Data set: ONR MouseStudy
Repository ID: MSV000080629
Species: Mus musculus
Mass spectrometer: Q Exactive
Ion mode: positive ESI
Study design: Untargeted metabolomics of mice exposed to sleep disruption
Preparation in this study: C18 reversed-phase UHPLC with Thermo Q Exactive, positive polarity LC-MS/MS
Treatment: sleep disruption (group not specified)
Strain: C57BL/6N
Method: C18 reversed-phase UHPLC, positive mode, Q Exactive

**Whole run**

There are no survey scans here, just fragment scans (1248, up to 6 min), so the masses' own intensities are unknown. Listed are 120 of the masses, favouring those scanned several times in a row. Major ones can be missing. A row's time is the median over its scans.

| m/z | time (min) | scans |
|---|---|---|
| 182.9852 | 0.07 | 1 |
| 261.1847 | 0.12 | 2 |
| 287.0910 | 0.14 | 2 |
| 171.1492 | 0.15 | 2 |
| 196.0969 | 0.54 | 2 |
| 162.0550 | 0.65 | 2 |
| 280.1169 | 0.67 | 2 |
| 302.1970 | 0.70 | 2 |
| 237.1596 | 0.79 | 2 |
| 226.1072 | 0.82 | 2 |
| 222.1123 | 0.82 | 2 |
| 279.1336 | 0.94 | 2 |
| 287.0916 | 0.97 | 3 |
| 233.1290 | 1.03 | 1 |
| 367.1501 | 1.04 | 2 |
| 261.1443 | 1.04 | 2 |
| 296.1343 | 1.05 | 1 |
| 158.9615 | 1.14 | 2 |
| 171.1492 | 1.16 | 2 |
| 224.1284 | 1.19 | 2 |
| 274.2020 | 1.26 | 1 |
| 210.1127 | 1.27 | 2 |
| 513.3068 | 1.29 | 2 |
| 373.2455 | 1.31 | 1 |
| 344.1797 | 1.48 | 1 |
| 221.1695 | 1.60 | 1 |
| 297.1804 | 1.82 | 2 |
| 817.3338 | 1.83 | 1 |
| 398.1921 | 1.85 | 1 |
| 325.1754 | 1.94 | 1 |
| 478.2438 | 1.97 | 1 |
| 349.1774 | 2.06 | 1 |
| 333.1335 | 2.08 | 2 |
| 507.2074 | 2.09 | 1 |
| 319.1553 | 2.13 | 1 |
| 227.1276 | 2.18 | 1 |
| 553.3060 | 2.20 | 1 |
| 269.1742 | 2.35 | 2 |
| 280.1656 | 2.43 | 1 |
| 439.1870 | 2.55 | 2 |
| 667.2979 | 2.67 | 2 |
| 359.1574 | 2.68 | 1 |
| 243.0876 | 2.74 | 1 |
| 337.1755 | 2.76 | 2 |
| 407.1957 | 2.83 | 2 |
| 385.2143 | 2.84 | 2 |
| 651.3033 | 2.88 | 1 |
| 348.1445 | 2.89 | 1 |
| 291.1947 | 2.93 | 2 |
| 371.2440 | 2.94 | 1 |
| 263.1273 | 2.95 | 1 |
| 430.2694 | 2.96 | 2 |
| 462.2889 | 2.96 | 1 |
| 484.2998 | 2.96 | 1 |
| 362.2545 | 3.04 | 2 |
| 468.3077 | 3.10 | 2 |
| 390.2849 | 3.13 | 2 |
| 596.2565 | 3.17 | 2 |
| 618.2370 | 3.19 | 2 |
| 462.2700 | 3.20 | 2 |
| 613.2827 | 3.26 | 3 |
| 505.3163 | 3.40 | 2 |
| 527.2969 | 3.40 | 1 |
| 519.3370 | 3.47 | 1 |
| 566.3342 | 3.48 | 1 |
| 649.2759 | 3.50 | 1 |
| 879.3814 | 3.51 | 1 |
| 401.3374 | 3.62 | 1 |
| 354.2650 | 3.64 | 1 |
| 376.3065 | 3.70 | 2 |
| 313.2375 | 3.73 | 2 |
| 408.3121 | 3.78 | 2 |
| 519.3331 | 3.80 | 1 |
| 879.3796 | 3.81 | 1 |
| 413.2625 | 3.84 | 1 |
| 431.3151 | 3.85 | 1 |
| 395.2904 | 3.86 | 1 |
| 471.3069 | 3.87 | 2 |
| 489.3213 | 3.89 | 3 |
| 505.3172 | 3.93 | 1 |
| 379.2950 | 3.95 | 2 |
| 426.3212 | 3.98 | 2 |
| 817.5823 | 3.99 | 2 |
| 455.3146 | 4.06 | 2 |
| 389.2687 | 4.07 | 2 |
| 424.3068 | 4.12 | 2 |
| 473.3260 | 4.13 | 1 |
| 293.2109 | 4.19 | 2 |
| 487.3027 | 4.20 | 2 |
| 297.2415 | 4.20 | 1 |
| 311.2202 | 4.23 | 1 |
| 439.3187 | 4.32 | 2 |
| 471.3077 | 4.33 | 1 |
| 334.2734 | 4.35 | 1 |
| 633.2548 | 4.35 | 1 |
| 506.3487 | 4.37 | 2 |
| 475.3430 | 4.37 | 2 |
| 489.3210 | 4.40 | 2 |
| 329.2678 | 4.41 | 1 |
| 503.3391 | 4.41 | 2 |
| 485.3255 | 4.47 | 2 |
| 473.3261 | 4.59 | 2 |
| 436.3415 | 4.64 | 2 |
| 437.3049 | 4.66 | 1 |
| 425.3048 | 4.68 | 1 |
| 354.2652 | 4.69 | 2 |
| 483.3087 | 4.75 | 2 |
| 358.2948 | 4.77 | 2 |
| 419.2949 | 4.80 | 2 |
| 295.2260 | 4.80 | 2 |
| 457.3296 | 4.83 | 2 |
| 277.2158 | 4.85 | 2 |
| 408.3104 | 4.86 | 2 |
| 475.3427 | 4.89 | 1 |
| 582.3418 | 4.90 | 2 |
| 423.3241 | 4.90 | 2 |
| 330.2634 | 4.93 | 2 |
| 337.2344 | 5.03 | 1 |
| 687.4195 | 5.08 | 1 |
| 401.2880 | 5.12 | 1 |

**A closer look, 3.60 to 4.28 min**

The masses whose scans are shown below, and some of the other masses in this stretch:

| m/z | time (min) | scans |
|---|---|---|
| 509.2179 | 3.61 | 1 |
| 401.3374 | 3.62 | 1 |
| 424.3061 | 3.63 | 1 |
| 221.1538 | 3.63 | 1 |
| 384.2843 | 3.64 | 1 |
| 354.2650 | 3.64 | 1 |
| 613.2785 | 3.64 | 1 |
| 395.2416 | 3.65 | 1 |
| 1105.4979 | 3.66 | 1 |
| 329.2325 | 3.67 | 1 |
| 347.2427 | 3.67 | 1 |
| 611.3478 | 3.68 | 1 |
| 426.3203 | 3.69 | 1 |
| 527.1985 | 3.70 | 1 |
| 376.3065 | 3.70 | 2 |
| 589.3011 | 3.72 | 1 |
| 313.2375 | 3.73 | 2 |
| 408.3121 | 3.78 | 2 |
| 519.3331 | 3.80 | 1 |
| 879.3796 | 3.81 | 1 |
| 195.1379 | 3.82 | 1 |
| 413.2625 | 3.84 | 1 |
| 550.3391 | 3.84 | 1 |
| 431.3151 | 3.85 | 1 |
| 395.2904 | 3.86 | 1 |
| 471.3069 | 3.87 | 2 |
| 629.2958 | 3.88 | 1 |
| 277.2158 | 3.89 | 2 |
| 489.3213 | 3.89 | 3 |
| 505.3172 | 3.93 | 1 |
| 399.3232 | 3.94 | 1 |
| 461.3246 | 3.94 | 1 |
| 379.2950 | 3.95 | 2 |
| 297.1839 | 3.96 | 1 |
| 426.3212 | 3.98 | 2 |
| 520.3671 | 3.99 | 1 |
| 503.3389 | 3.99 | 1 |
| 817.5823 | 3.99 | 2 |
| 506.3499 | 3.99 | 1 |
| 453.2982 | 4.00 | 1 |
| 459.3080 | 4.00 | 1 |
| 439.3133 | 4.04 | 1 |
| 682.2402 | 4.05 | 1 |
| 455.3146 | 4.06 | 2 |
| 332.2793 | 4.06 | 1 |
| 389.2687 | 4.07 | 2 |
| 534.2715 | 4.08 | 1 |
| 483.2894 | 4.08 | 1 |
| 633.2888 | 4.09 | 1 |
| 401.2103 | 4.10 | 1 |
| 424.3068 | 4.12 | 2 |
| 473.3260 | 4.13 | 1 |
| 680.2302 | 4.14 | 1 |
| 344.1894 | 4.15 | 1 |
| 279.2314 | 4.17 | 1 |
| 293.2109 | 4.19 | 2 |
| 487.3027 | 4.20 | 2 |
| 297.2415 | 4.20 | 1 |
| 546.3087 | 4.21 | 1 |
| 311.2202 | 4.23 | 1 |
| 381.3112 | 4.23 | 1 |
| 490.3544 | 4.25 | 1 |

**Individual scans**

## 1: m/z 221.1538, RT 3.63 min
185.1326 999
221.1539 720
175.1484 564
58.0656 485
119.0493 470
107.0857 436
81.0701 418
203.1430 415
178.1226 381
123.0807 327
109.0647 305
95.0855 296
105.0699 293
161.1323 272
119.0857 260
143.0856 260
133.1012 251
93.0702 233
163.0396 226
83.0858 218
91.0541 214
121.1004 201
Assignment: Ion C14H21O2+, likely [M+H]+ of C14H20O2; structure open.
Peaks: 221.1539 = C14H21O2+ precursor | 203.1430 = C14H19O+ (loss of H2O) | 185.1326 = C14H17+ (loss of 2 H2O) | 175.1484 = C13H19+ (loss of CH2O2) | 161.1323 = C12H17+ (loss of C2H4O2) | 143.0856 = C11H11+ | 133.1012 = C10H13+ (loss of C4H8O2) | 123.0807 = C8H11O+ (loss of C6H10O) | 121.1004 = C9H13+ | 119.0857 = C9H11+ | 119.0493 = C8H7O+ | 109.0647 = C7H9O+ | 107.0857 = C8H11+ | 105.0699 = C8H9+ | 95.0855 = C7H11+ | 93.0702 = C7H9+ | 91.0541 = C7H7+ | 83.0858 = C6H11+ | 81.0701 = C6H9+

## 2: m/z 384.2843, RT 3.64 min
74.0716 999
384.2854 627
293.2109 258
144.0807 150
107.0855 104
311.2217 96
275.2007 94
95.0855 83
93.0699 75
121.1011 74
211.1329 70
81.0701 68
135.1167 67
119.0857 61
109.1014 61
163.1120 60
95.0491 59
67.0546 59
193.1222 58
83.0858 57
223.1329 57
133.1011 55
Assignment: Best ion formula, uncertain: C20H38N3O4+.
Peaks: 384.2854 = C20H38N3O4+ precursor | 311.2217 = C18H31O4+ (loss of C2H7N3) | 293.2109 = C18H29O3+ (loss of C2H9N3O) | 275.2007 = C18H27O2+ | 223.1329 = C13H19O3+ | 211.1329 = C12H19O3+ | 193.1222 = C12H17O2+ | 163.1120 = C11H15O+ | 144.0807 = C10H10N+ | 135.1167 = C10H15+ | 133.1011 = C10H13+ | 121.1011 = C9H13+ | 119.0857 = C9H11+ | 109.1014 = C8H13+ | 107.0855 = C8H11+ | 95.0855 = C7H11+ | 95.0491 = C6H7O+ | 93.0699 = C7H9+ | 83.0858 = C6H11+ | 81.0701 = C6H9+ | 67.0546 = C5H7+

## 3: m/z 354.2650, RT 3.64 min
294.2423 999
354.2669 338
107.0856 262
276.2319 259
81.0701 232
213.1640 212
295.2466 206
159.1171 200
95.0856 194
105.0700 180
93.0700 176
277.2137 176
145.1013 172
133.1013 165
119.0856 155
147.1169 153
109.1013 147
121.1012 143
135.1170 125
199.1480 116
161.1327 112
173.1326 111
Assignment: Best ion formula, uncertain: C20H36NO4+.
Peaks: 354.2669 = C20H36NO4+ precursor | 294.2423 = C18H32NO2+ (loss of C2H4O2) | 276.2319 = C18H30NO+ (loss of C2H6O3) | 173.1326 = C13H17+ | 161.1327 = C12H17+ | 159.1171 = C12H15+ | 147.1169 = C11H15+ | 145.1013 = C11H13+ | 135.1170 = C10H15+ | 133.1013 = C10H13+ | 121.1012 = C9H13+ | 119.0856 = C9H11+ | 109.1013 = C8H13+ | 107.0856 = C8H11+ | 105.0700 = C8H9+ | 95.0856 = C7H11+ | 93.0700 = C7H9+ | 81.0701 = C6H9+

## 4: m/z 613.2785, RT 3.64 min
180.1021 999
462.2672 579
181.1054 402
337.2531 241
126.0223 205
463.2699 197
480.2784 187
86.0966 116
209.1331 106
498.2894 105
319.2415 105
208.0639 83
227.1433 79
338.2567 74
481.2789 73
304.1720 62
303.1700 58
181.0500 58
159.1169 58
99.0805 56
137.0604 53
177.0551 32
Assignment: Tentatively 3-Sulfocholyltaurine, CC(CCC(=O)NCCS(=O)(=O)O)C1CCC2C3C(O)CC4CC(OS(=O)(=O)O)CCC4(C)C3CC(O)C12C or a related isomer (C26H45NO10S2, [M+NH4]+). Likely class: Steroids and steroid derivatives.
Ranked candidates for C26H45NO10S2 [M+NH4]+: 3-Sulfocholyltaurine, CC(CCC(=O)NCCS(=O)(=O)O)C1CCC2C3C(O)CC4CC(OS(=O)(=O)O)CCC4(C)C3CC(O)C12C (13%) | CC(CCC(=O)NCCS(=O)(=O)O)C1CCC2C3C(OS(=O)(=O)O)CC4CC(O)CCC4(C)C3CC(O)C12C (6%) | CC(CCC(=O)NCCS(=O)(=O)O)C1CCC2C3C(OS(=O)(=O)O)C(O)C4CC(O)CCC4(C)C3CCC12C (4%) | not listed (77%)
Peaks: 498.2894 = C23H48NO6S2+ | 462.2672 = C22H40NO9+ | 304.1720 = C18H26NOS+ | 303.1700 = C17H23N2O3+ | 227.1433 = C16H19O+ | 208.0639 = C7H14NO4S+ | 181.0500 = C9H9O4+ | 180.1021 = C10H14NO2+ | 159.1169 = C12H15+ | 137.0604 = C8H9O2+ | 126.0223 = C2H8NO3S+ | 99.0805 = C6H11O+ | 86.0966 = C5H12N+

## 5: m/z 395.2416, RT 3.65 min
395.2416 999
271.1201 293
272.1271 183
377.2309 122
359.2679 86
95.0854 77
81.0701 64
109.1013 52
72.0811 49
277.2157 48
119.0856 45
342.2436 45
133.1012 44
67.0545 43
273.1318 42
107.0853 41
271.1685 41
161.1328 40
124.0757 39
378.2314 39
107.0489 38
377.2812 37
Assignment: Losses from the precursor: H2O to 377.2309. By mass alone: 161.1328 C12H17+, 133.1012 C10H13+, 119.0856 C9H11+, 109.1013 C8H13+, 107.0853 C8H11+, 95.0854 C7H11+, 81.0701 C6H9+, 72.0811 C4H10N+, 67.0545 C5H7+.

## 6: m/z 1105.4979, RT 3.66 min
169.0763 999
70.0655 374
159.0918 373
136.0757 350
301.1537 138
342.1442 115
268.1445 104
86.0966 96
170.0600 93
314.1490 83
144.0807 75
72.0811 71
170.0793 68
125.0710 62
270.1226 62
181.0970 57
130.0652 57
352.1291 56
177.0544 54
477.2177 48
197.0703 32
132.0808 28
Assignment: By mass alone: 159.0918 C10H11N2+, 144.0807 C10H10N+, 130.0652 C9H8N+, 86.0966 C5H12N+, 72.0811 C4H10N+, 70.0655 C4H8N+. Often a marker: 159.0918 (tryptophan immonium), 70.0655 (proline immonium); isomers are possible.

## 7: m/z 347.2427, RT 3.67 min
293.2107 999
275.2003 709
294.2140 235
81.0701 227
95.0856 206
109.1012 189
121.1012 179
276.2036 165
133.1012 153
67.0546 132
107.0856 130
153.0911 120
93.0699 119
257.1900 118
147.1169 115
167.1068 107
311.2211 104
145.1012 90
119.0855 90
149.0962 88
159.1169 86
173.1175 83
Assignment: Ion C18H35O6+, likely [M+H]+ of C18H34O6; structure open. Likely class: Fatty Acyls.
Peaks: 311.2211 = C18H31O4+ (loss of 2 H2O) | 293.2107 = C18H29O3+ (loss of 3 H2O) | 275.2003 = C18H27O2+ | 257.1900 = C18H25O+ | 173.1175 = C9H17O3+ | 167.1068 = C10H15O2+ | 159.1169 = C12H15+ | 153.0911 = C9H13O2+ | 149.0962 = C10H13O+ | 147.1169 = C11H15+ | 145.1012 = C11H13+ | 133.1012 = C10H13+ | 121.1012 = C9H13+ | 119.0855 = C9H11+ | 109.1012 = C8H13+ | 107.0856 = C8H11+ | 95.0856 = C7H11+ | 93.0699 = C7H9+ | 81.0701 = C6H9+ | 67.0546 = C5H7+

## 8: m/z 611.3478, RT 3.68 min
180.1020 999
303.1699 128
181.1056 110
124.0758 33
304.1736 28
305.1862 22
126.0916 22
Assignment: Best ion formula, uncertain: C33H47N4O7+. Another ion of the same compound would help confirm this.
Peaks: 303.1699 = C17H23N2O3+ | 180.1020 = C10H14NO2+

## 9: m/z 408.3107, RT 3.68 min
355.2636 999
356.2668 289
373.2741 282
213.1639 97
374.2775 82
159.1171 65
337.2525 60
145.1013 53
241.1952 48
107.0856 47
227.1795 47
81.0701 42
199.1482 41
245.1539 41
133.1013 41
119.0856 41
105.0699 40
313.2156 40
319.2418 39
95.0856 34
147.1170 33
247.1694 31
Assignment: Tentatively 7alpha-hydroxy-3-oxo-5beta-cholan-24-oate, CC(CCC(=O)O)C1CCC2C3C(O)CC4CC(=O)CCC4(C)C3CCC12C or a related isomer (C24H38O4, [M+NH4]+). Likely class: Steroids and steroid derivatives.
Peaks: 373.2741 = C24H37O3+ (loss of H2O + NH3) | 355.2636 = C24H35O2+ (loss of 2 H2O + NH3) | 337.2525 = C24H33O+ | 213.1639 = C16H21+ | 199.1482 = C15H19+ | 159.1171 = C12H15+ | 145.1013 = C11H13+ | 133.1013 = C10H13+ | 119.0856 = C9H11+ | 107.0856 = C8H11+ | 105.0699 = C8H9+ | 81.0701 = C6H9+

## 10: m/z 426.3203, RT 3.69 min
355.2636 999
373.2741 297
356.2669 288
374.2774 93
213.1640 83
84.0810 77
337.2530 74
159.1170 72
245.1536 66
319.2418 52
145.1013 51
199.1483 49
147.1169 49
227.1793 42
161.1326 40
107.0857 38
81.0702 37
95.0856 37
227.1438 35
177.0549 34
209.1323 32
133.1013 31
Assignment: Composition C24H44NO5+; not identified further. Likely class: Steroids and steroid derivatives.
Peaks: 373.2741 = C24H37O3+ (loss of 2 H2O + NH3) | 355.2636 = C24H35O2+ | 337.2530 = C24H33O+ | 227.1793 = C17H23+ | 213.1640 = C16H21+ | 199.1483 = C15H19+ | 159.1170 = C12H15+ | 147.1169 = C11H15+ | 145.1013 = C11H13+

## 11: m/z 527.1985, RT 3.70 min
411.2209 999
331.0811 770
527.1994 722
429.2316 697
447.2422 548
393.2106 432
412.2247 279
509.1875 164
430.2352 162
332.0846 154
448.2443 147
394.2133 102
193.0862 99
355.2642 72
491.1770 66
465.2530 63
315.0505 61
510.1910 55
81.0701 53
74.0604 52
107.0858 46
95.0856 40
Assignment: Losses from the precursor: H2O to 509.1875, SO3 to 447.2422. By mass alone: 81.0701 C6H9+, 74.0604 C3H8NO+. Candidate ion formulas, none certain: C23H35N4O6S2+, score 0.10.

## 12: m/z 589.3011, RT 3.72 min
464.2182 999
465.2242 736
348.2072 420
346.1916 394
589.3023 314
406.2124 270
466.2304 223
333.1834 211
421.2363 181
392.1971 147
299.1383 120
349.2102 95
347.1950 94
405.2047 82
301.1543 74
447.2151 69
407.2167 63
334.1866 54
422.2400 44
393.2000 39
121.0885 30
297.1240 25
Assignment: Ion C33H41N4O6+, likely [M+H]+ of C33H40N4O6; structure open. Likely class: Tetrapyrroles and derivatives.
Ranked candidates for C33H40N4O6 [M+H]+: CC=C1C(=CC2=NC(=Cc3[nH]c(CC4NC(=O)C(CC)=C4C)c(C)c3CCC(=O)O)C(CCC(=O)O)=C2C)NC(=O)C1C (in silico) (10%) | not listed (90%)
Peaks: 589.3023 = C33H41N4O6+ precursor | 465.2242 = C26H31N3O5+• | 464.2182 = C26H30N3O5+ | 447.2151 = C28H31O5+ | 406.2124 = C24H28N3O3+ | 392.1971 = C23H26N3O3+ | 348.2072 = C22H26N3O+ | 346.1916 = C22H24N3O+ | 301.1543 = C17H21N2O3+ | 299.1383 = C17H19N2O3+

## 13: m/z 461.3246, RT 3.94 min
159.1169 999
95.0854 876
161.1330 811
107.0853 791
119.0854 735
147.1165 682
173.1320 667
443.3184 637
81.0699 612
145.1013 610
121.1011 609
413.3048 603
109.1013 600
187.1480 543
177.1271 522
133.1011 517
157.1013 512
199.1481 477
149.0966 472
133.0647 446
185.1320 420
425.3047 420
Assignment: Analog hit: alisol A 24-acetate | CC(=O)OC(C(O)CC(C)C1=C2CC(O)C3C4(C)CCC(=O)C(C)(C)C4CCC3(C)C2(C)CC1)C(C)(C)O | [M+H-H2O]+ | delta -54.0470 | -C4H6. That gives C28H45O5+. The link is tentative.
Peaks: 199.1481 = C15H19+ | 187.1480 = C14H19+ | 185.1320 = C14H17+ | 177.1271 = C12H17O+ | 173.1320 = C13H17+ | 161.1330 = C12H17+ | 159.1169 = C12H15+ | 157.1013 = C12H13+ | 149.0966 = C10H13O+ | 147.1165 = C11H15+ | 145.1013 = C11H13+ | 133.1011 = C10H13+ | 121.1011 = C9H13+ | 119.0854 = C9H11+ | 109.1013 = C8H13+ | 107.0853 = C8H11+ | 95.0854 = C7H11+ | 81.0699 = C6H9+

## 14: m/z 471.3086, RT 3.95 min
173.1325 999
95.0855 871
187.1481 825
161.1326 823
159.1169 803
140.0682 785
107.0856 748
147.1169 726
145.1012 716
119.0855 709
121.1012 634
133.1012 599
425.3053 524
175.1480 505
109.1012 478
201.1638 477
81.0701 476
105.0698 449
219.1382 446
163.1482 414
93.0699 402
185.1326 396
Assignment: Composition C29H43O5+; not identified further.
Peaks: 425.3053 = C28H41O3+ (loss of CH2O2) | 219.1382 = C14H19O2+ | 201.1638 = C15H21+ | 187.1481 = C14H19+ | 185.1326 = C14H17+ | 175.1480 = C13H19+ | 173.1325 = C13H17+ | 163.1482 = C12H19+ | 161.1326 = C12H17+ | 159.1169 = C12H15+ | 147.1169 = C11H15+ | 145.1012 = C11H13+ | 133.1012 = C10H13+ | 121.1012 = C9H13+ | 119.0855 = C9H11+ | 109.1012 = C8H13+ | 107.0856 = C8H11+ | 105.0698 = C8H9+ | 95.0855 = C7H11+ | 93.0699 = C7H9+ | 81.0701 = C6H9+

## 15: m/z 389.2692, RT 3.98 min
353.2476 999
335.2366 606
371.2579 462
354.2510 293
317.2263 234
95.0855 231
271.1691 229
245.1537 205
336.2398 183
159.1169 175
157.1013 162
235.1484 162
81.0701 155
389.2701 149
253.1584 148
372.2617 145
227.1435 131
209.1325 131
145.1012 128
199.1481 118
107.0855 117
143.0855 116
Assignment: Composition C24H37O4+; not identified further. Likely class: Steroids and steroid derivatives.
Peaks: 389.2701 = C24H37O4+ precursor | 371.2579 = C24H35O3+ (loss of H2O) | 353.2476 = C24H33O2+ (loss of 2 H2O) | 335.2366 = C24H31O+ (loss of 3 H2O) | 317.2263 = C24H29+ | 271.1691 = C18H23O2+ | 245.1537 = C16H21O2+ | 227.1435 = C16H19O+ | 209.1325 = C16H17+ | 199.1481 = C15H19+ | 159.1169 = C12H15+ | 157.1013 = C12H13+ | 145.1012 = C11H13+ | 143.0855 = C11H11+ | 107.0855 = C8H11+ | 95.0855 = C7H11+ | 81.0701 = C6H9+

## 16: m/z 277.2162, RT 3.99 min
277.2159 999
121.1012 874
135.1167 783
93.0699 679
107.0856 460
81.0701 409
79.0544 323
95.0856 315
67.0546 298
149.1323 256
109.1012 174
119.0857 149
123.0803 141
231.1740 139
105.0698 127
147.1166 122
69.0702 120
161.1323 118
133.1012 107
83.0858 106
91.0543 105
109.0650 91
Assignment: Composition C18H29O2+; not identified further.
Peaks: 277.2159 = C18H29O2+ precursor | 231.1740 = C16H23O+ (loss of C2H6O) | 161.1323 = C12H17+ | 149.1323 = C11H17+ | 147.1166 = C11H15+ | 135.1167 = C10H15+ | 133.1012 = C10H13+ | 123.0803 = C8H11O+ | 121.1012 = C9H13+ | 119.0857 = C9H11+ | 109.1012 = C8H13+ | 109.0650 = C7H9O+ | 107.0856 = C8H11+ | 105.0698 = C8H9+ | 95.0856 = C7H11+ | 93.0699 = C7H9+ | 91.0543 = C7H7+ | 83.0858 = C6H11+ | 81.0701 = C6H9+ | 79.0544 = C6H7+ | 69.0702 = C5H9+ | 67.0546 = C5H7+

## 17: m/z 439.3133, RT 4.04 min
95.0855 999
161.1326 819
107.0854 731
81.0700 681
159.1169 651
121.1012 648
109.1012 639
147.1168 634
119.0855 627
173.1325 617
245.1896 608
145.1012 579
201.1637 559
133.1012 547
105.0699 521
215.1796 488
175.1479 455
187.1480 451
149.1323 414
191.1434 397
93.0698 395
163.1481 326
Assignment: Best ion formula, uncertain: C24H43N2O5+. This spectrum alone may not be enough to confirm it.
Peaks: 245.1896 = C17H25O+ | 215.1796 = C16H23+ | 201.1637 = C15H21+ | 191.1434 = C13H19O+ | 187.1480 = C14H19+ | 175.1479 = C13H19+ | 173.1325 = C13H17+ | 163.1481 = C12H19+ | 161.1326 = C12H17+ | 159.1169 = C12H15+ | 149.1323 = C11H17+ | 147.1168 = C11H15+ | 145.1012 = C11H13+ | 133.1012 = C10H13+ | 121.1012 = C9H13+ | 119.0855 = C9H11+ | 109.1012 = C8H13+ | 107.0854 = C8H11+ | 105.0699 = C8H9+ | 95.0855 = C7H11+ | 93.0698 = C7H9+ | 81.0700 = C6H9+

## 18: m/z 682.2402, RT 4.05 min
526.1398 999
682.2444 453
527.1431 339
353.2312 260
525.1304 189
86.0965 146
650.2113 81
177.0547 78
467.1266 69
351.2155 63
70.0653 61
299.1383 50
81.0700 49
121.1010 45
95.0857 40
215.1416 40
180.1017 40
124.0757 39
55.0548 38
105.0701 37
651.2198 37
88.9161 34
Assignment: By mass alone: 86.0965 C5H12N+, 70.0653 C4H8N+.

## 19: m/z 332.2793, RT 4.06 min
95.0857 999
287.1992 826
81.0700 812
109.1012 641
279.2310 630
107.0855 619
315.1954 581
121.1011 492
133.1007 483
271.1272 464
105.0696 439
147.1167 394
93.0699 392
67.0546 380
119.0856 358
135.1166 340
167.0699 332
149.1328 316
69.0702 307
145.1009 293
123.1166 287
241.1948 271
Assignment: A weak lead: FA 18:1;O2, C18H34O4, [M+NH4]+.
Peaks: 279.2310 = C18H31O2+ (loss of 2 H2O + NH3) | 149.1328 = C11H17+ | 147.1167 = C11H15+ | 145.1009 = C11H13+ | 135.1166 = C10H15+ | 133.1007 = C10H13+ | 123.1166 = C9H15+ | 121.1011 = C9H13+ | 119.0856 = C9H11+ | 109.1012 = C8H13+ | 107.0855 = C8H11+ | 105.0696 = C8H9+ | 95.0857 = C7H11+ | 93.0699 = C7H9+ | 81.0700 = C6H9+ | 69.0702 = C5H9+ | 67.0546 = C5H7+

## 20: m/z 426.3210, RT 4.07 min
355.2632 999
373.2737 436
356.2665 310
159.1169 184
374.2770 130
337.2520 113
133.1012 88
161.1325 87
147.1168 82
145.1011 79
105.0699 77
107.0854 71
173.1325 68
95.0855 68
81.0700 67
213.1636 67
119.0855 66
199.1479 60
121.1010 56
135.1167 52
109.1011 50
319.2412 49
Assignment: Likely Muricholic acid, CC(CCC(=O)O)C1CCC2C3C(O)C(O)C4CC(O)CCC4(C)C3CCC12C (C24H40O5, [M+NH4]+). Likely class: Steroids and steroid derivatives.
Ranked candidates for C24H40O5 [M+NH4]+: Muricholic acid, CC(CCC(=O)O)C1CCC2C3C(O)C(O)C4CC(O)CCC4(C)C3CCC12C (73%) | CC(CCC(=O)O)C1CCC2C3C(O)CC4CC(O)CCC4(C)C3C(O)CC12C (5%) | not listed (22%)
Peaks: 373.2737 = C24H37O3+ (loss of 2 H2O + NH3) | 355.2632 = C24H35O2+ | 337.2520 = C24H33O+ | 213.1636 = C16H21+ | 199.1479 = C15H19+ | 173.1325 = C13H17+ | 161.1325 = C12H17+ | 159.1169 = C12H15+ | 147.1168 = C11H15+ | 145.1011 = C11H13+ | 135.1167 = C10H15+ | 133.1012 = C10H13+ | 121.1010 = C9H13+ | 119.0855 = C9H11+ | 109.1011 = C8H13+ | 107.0854 = C8H11+ | 105.0699 = C8H9+ | 95.0855 = C7H11+ | 81.0700 = C6H9+

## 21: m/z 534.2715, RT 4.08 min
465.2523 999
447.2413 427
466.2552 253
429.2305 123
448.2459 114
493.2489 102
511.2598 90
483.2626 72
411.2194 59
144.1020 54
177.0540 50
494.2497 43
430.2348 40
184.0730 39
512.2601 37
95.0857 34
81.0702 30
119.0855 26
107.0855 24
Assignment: Candidate ion formulas, none certain: C25H44NO9S+, score 0.17.

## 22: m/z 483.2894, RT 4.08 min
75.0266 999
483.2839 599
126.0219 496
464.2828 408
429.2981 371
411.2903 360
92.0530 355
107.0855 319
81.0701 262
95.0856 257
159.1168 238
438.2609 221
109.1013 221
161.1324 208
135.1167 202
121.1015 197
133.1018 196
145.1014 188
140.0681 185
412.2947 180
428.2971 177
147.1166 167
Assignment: By mass alone: 161.1324 C12H17+, 159.1168 C12H15+, 147.1166 C11H15+, 145.1014 C11H13+, 135.1167 C10H15+, 133.1018 C10H13+, 121.1015 C9H13+, 109.1013 C8H13+, 107.0855 C8H11+, 95.0856 C7H11+, 81.0701 C6H9+.

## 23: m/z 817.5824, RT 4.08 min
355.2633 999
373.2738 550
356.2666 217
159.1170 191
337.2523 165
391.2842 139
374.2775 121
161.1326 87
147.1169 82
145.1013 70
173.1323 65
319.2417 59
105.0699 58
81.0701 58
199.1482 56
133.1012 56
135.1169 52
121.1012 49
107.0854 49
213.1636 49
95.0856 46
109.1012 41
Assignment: Comes out with scan 20, and the two masses fit one molecule, C24H40O5, as [M+NH4]+ there and [2M+H]+ here. So this ion is probably C48H81O10+.
Peaks: 391.2842 = C24H39O4+ | 373.2738 = C24H37O3+ | 355.2633 = C24H35O2+ | 337.2523 = C24H33O+ | 319.2417 = C24H31+ | 213.1636 = C16H21+ | 199.1482 = C15H19+ | 173.1323 = C13H17+ | 161.1326 = C12H17+ | 159.1170 = C12H15+ | 147.1169 = C11H15+ | 145.1013 = C11H13+ | 135.1169 = C10H15+ | 133.1012 = C10H13+ | 121.1012 = C9H13+ | 109.1012 = C8H13+ | 107.0854 = C8H11+ | 105.0699 = C8H9+ | 95.0856 = C7H11+ | 81.0701 = C6H9+

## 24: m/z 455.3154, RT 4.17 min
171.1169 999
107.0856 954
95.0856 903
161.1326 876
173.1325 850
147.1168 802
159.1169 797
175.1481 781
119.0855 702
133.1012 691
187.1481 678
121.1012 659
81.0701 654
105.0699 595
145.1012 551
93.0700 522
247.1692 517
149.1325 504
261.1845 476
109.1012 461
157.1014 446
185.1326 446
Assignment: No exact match. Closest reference: Asiatic Acid, CC1CCC2(C(=O)O)CCC3(C)C(=CCC4C5(C)CC(O)C(O)C(C)(CO)C5CCC43C)C2C1C ([M+H-H2O]+ 471.3469), shifted by -16.0313 (-CH4). Ion formula C29H43O4+. The scaffold is a hypothesis.
Peaks: 261.1845 = C17H25O2+ | 247.1692 = C16H23O2+ | 187.1481 = C14H19+ | 185.1326 = C14H17+ | 175.1481 = C13H19+ | 173.1325 = C13H17+ | 171.1169 = C13H15+ | 161.1326 = C12H17+ | 159.1169 = C12H15+ | 157.1014 = C12H13+ | 149.1325 = C11H17+ | 147.1168 = C11H15+ | 145.1012 = C11H13+ | 133.1012 = C10H13+ | 121.1012 = C9H13+ | 119.0855 = C9H11+ | 109.1012 = C8H13+ | 107.0856 = C8H11+ | 105.0699 = C8H9+ | 95.0856 = C7H11+ | 93.0700 = C7H9+ | 81.0701 = C6H9+

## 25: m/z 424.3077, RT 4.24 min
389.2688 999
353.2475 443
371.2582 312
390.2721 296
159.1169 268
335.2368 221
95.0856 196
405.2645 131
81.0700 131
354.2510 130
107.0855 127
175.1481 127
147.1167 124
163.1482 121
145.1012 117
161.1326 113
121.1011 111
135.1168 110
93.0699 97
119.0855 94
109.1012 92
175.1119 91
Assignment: Likely CC(CCC(=O)O)C1CCC2C3C(=O)C(O)C4CC(O)CCC4(C)C3CCC12C or a close isomer (C24H38O5, [M+NH4]+). Likely class: Steroids and steroid derivatives.
Ranked candidates for C24H38O5 [M+NH4]+: CC(CCC(=O)O)C1CCC2C3C(=O)C(O)C4CC(O)CCC4(C)C3CCC12C (14%) | not listed (86%)
Peaks: 389.2688 = C24H37O4+ (loss of H2O + NH3) | 371.2582 = C24H35O3+ (loss of 2 H2O + NH3) | 353.2475 = C24H33O2+ | 335.2368 = C24H31O+ | 175.1481 = C13H19+ | 175.1119 = C12H15O+ | 163.1482 = C12H19+ | 161.1326 = C12H17+ | 159.1169 = C12H15+ | 147.1167 = C11H15+ | 145.1012 = C11H13+ | 135.1168 = C10H15+ | 121.1011 = C9H13+ | 119.0855 = C9H11+ | 109.1012 = C8H13+ | 107.0855 = C8H11+ | 95.0856 = C7H11+ | 93.0699 = C7H9+ | 81.0700 = C6H9+

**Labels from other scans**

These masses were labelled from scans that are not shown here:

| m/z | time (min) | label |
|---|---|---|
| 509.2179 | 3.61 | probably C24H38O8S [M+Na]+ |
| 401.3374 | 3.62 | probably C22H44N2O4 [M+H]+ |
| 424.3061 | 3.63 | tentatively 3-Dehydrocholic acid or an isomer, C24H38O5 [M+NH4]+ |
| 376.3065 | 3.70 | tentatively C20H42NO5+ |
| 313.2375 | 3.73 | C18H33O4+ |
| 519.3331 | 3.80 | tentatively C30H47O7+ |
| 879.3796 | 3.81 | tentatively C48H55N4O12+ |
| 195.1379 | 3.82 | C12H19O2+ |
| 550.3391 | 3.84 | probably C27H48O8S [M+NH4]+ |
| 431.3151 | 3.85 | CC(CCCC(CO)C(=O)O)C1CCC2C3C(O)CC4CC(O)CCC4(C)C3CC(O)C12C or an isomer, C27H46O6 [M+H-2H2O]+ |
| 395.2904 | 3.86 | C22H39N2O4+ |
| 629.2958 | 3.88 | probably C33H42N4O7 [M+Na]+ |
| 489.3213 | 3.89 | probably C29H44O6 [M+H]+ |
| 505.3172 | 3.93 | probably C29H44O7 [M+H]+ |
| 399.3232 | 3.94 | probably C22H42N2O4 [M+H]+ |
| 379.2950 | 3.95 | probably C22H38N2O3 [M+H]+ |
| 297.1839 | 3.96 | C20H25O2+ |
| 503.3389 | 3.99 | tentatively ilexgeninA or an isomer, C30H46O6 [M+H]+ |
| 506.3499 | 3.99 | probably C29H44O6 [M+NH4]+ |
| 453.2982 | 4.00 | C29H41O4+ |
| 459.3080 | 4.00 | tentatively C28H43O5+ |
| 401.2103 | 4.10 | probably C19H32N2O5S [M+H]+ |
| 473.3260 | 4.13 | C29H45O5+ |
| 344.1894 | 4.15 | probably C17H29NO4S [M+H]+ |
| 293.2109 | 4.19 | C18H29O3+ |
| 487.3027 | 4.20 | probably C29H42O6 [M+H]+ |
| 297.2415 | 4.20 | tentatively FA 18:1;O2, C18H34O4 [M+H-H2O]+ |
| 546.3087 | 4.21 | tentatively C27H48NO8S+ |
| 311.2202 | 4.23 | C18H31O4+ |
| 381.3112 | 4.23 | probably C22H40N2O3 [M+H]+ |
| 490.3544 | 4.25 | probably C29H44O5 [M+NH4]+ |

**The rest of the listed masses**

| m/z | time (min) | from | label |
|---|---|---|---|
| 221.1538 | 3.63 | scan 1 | probably C14H20O2 [M+H]+ |
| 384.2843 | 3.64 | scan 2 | tentatively C20H38N3O4+ |
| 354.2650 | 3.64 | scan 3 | tentatively C20H36NO4+ |
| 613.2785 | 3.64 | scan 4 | tentatively 3-Sulfocholyltaurine or an isomer, C26H45NO10S2 [M+NH4]+ |
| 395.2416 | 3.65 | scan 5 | unlabelled |
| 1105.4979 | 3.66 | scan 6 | unlabelled |
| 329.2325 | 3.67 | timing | probably [M+H-H2O]+ of the molecule that gives 347.2427 (C18H34O6) |
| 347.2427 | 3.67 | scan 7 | probably C18H34O6 [M+H]+ |
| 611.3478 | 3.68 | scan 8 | tentatively C33H47N4O7+ |
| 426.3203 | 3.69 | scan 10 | C24H44NO5+ |
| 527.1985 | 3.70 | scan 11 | unlabelled |
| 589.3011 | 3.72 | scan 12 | probably C33H40N4O6 [M+H]+ |
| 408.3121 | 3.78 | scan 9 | tentatively 7alpha-hydroxy-3-oxo-5beta-cholan-24-oate or an isomer, C24H38O4 [M+NH4]+ |
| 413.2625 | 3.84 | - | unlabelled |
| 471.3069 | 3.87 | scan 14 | C29H43O5+ |
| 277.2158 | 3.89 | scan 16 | C18H29O2+ |
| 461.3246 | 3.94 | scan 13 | C28H45O5+ |
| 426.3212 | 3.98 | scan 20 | likely Muricholic acid, C24H40O5 [M+NH4]+ |
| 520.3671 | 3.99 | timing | probably [M+NH4]+ of the molecule that gives 503.3389 (tentatively ilexgeninA or an isomer) |
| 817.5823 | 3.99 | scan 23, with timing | probably [2M+H]+ of the molecule that gives 426.3212 (likely Muricholic acid) |
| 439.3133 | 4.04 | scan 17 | tentatively C24H43N2O5+ |
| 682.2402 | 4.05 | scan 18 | unlabelled |
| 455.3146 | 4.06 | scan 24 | C29H43O4+ |
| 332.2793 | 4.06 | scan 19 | tentatively FA 18:1;O2, C18H34O4 [M+NH4]+ |
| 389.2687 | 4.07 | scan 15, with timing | probably [M+H-H2O]+ of the molecule that gives 424.3068 (C24H38O5) |
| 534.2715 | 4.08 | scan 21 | unlabelled |
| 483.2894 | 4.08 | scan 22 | unlabelled |
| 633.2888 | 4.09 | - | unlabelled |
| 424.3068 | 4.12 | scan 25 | likely CC(CCC(=O)O)C1CCC2C3C(=O)C(O)C4CC(O)CCC4(C)C3CCC12C or an isomer, C24H38O5 [M+NH4]+ |
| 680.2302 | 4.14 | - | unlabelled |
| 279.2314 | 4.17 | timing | probably [M+H-2H2O]+ of the molecule that gives 297.2415 (tentatively FA 18:1;O2) |

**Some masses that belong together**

- At 3.67 min, 2 masses probably come from one molecule, C18H34O6: 347.2427 [M+H]+ and 329.2325 [M+H-H2O]+.
- At 3.98 min, 2 masses probably come from one molecule, likely Muricholic acid (C24H40O5): 426.3212 [M+NH4]+ and 817.5823 [2M+H]+.
- At 3.99 min, 2 masses probably come from one molecule, tentatively ilexgeninA or an isomer (C30H46O6): 503.3389 [M+H]+ and 520.3671 [M+NH4]+.
- At 4.12 min, 2 masses probably come from one molecule, likely CC(CCC(=O)O)C1CCC2C3C(=O)C(O)C4CC(O)CCC4(C)C3CCC12C or an isomer (C24H38O5): 424.3068 [M+NH4]+ and 389.2687 [M+H-H2O]+.
- At 4.20 min, 2 masses probably come from one molecule, tentatively FA 18:1;O2 (C18H34O4): 297.2415 [M+H-H2O]+ and 279.2314 [M+H-2H2O]+.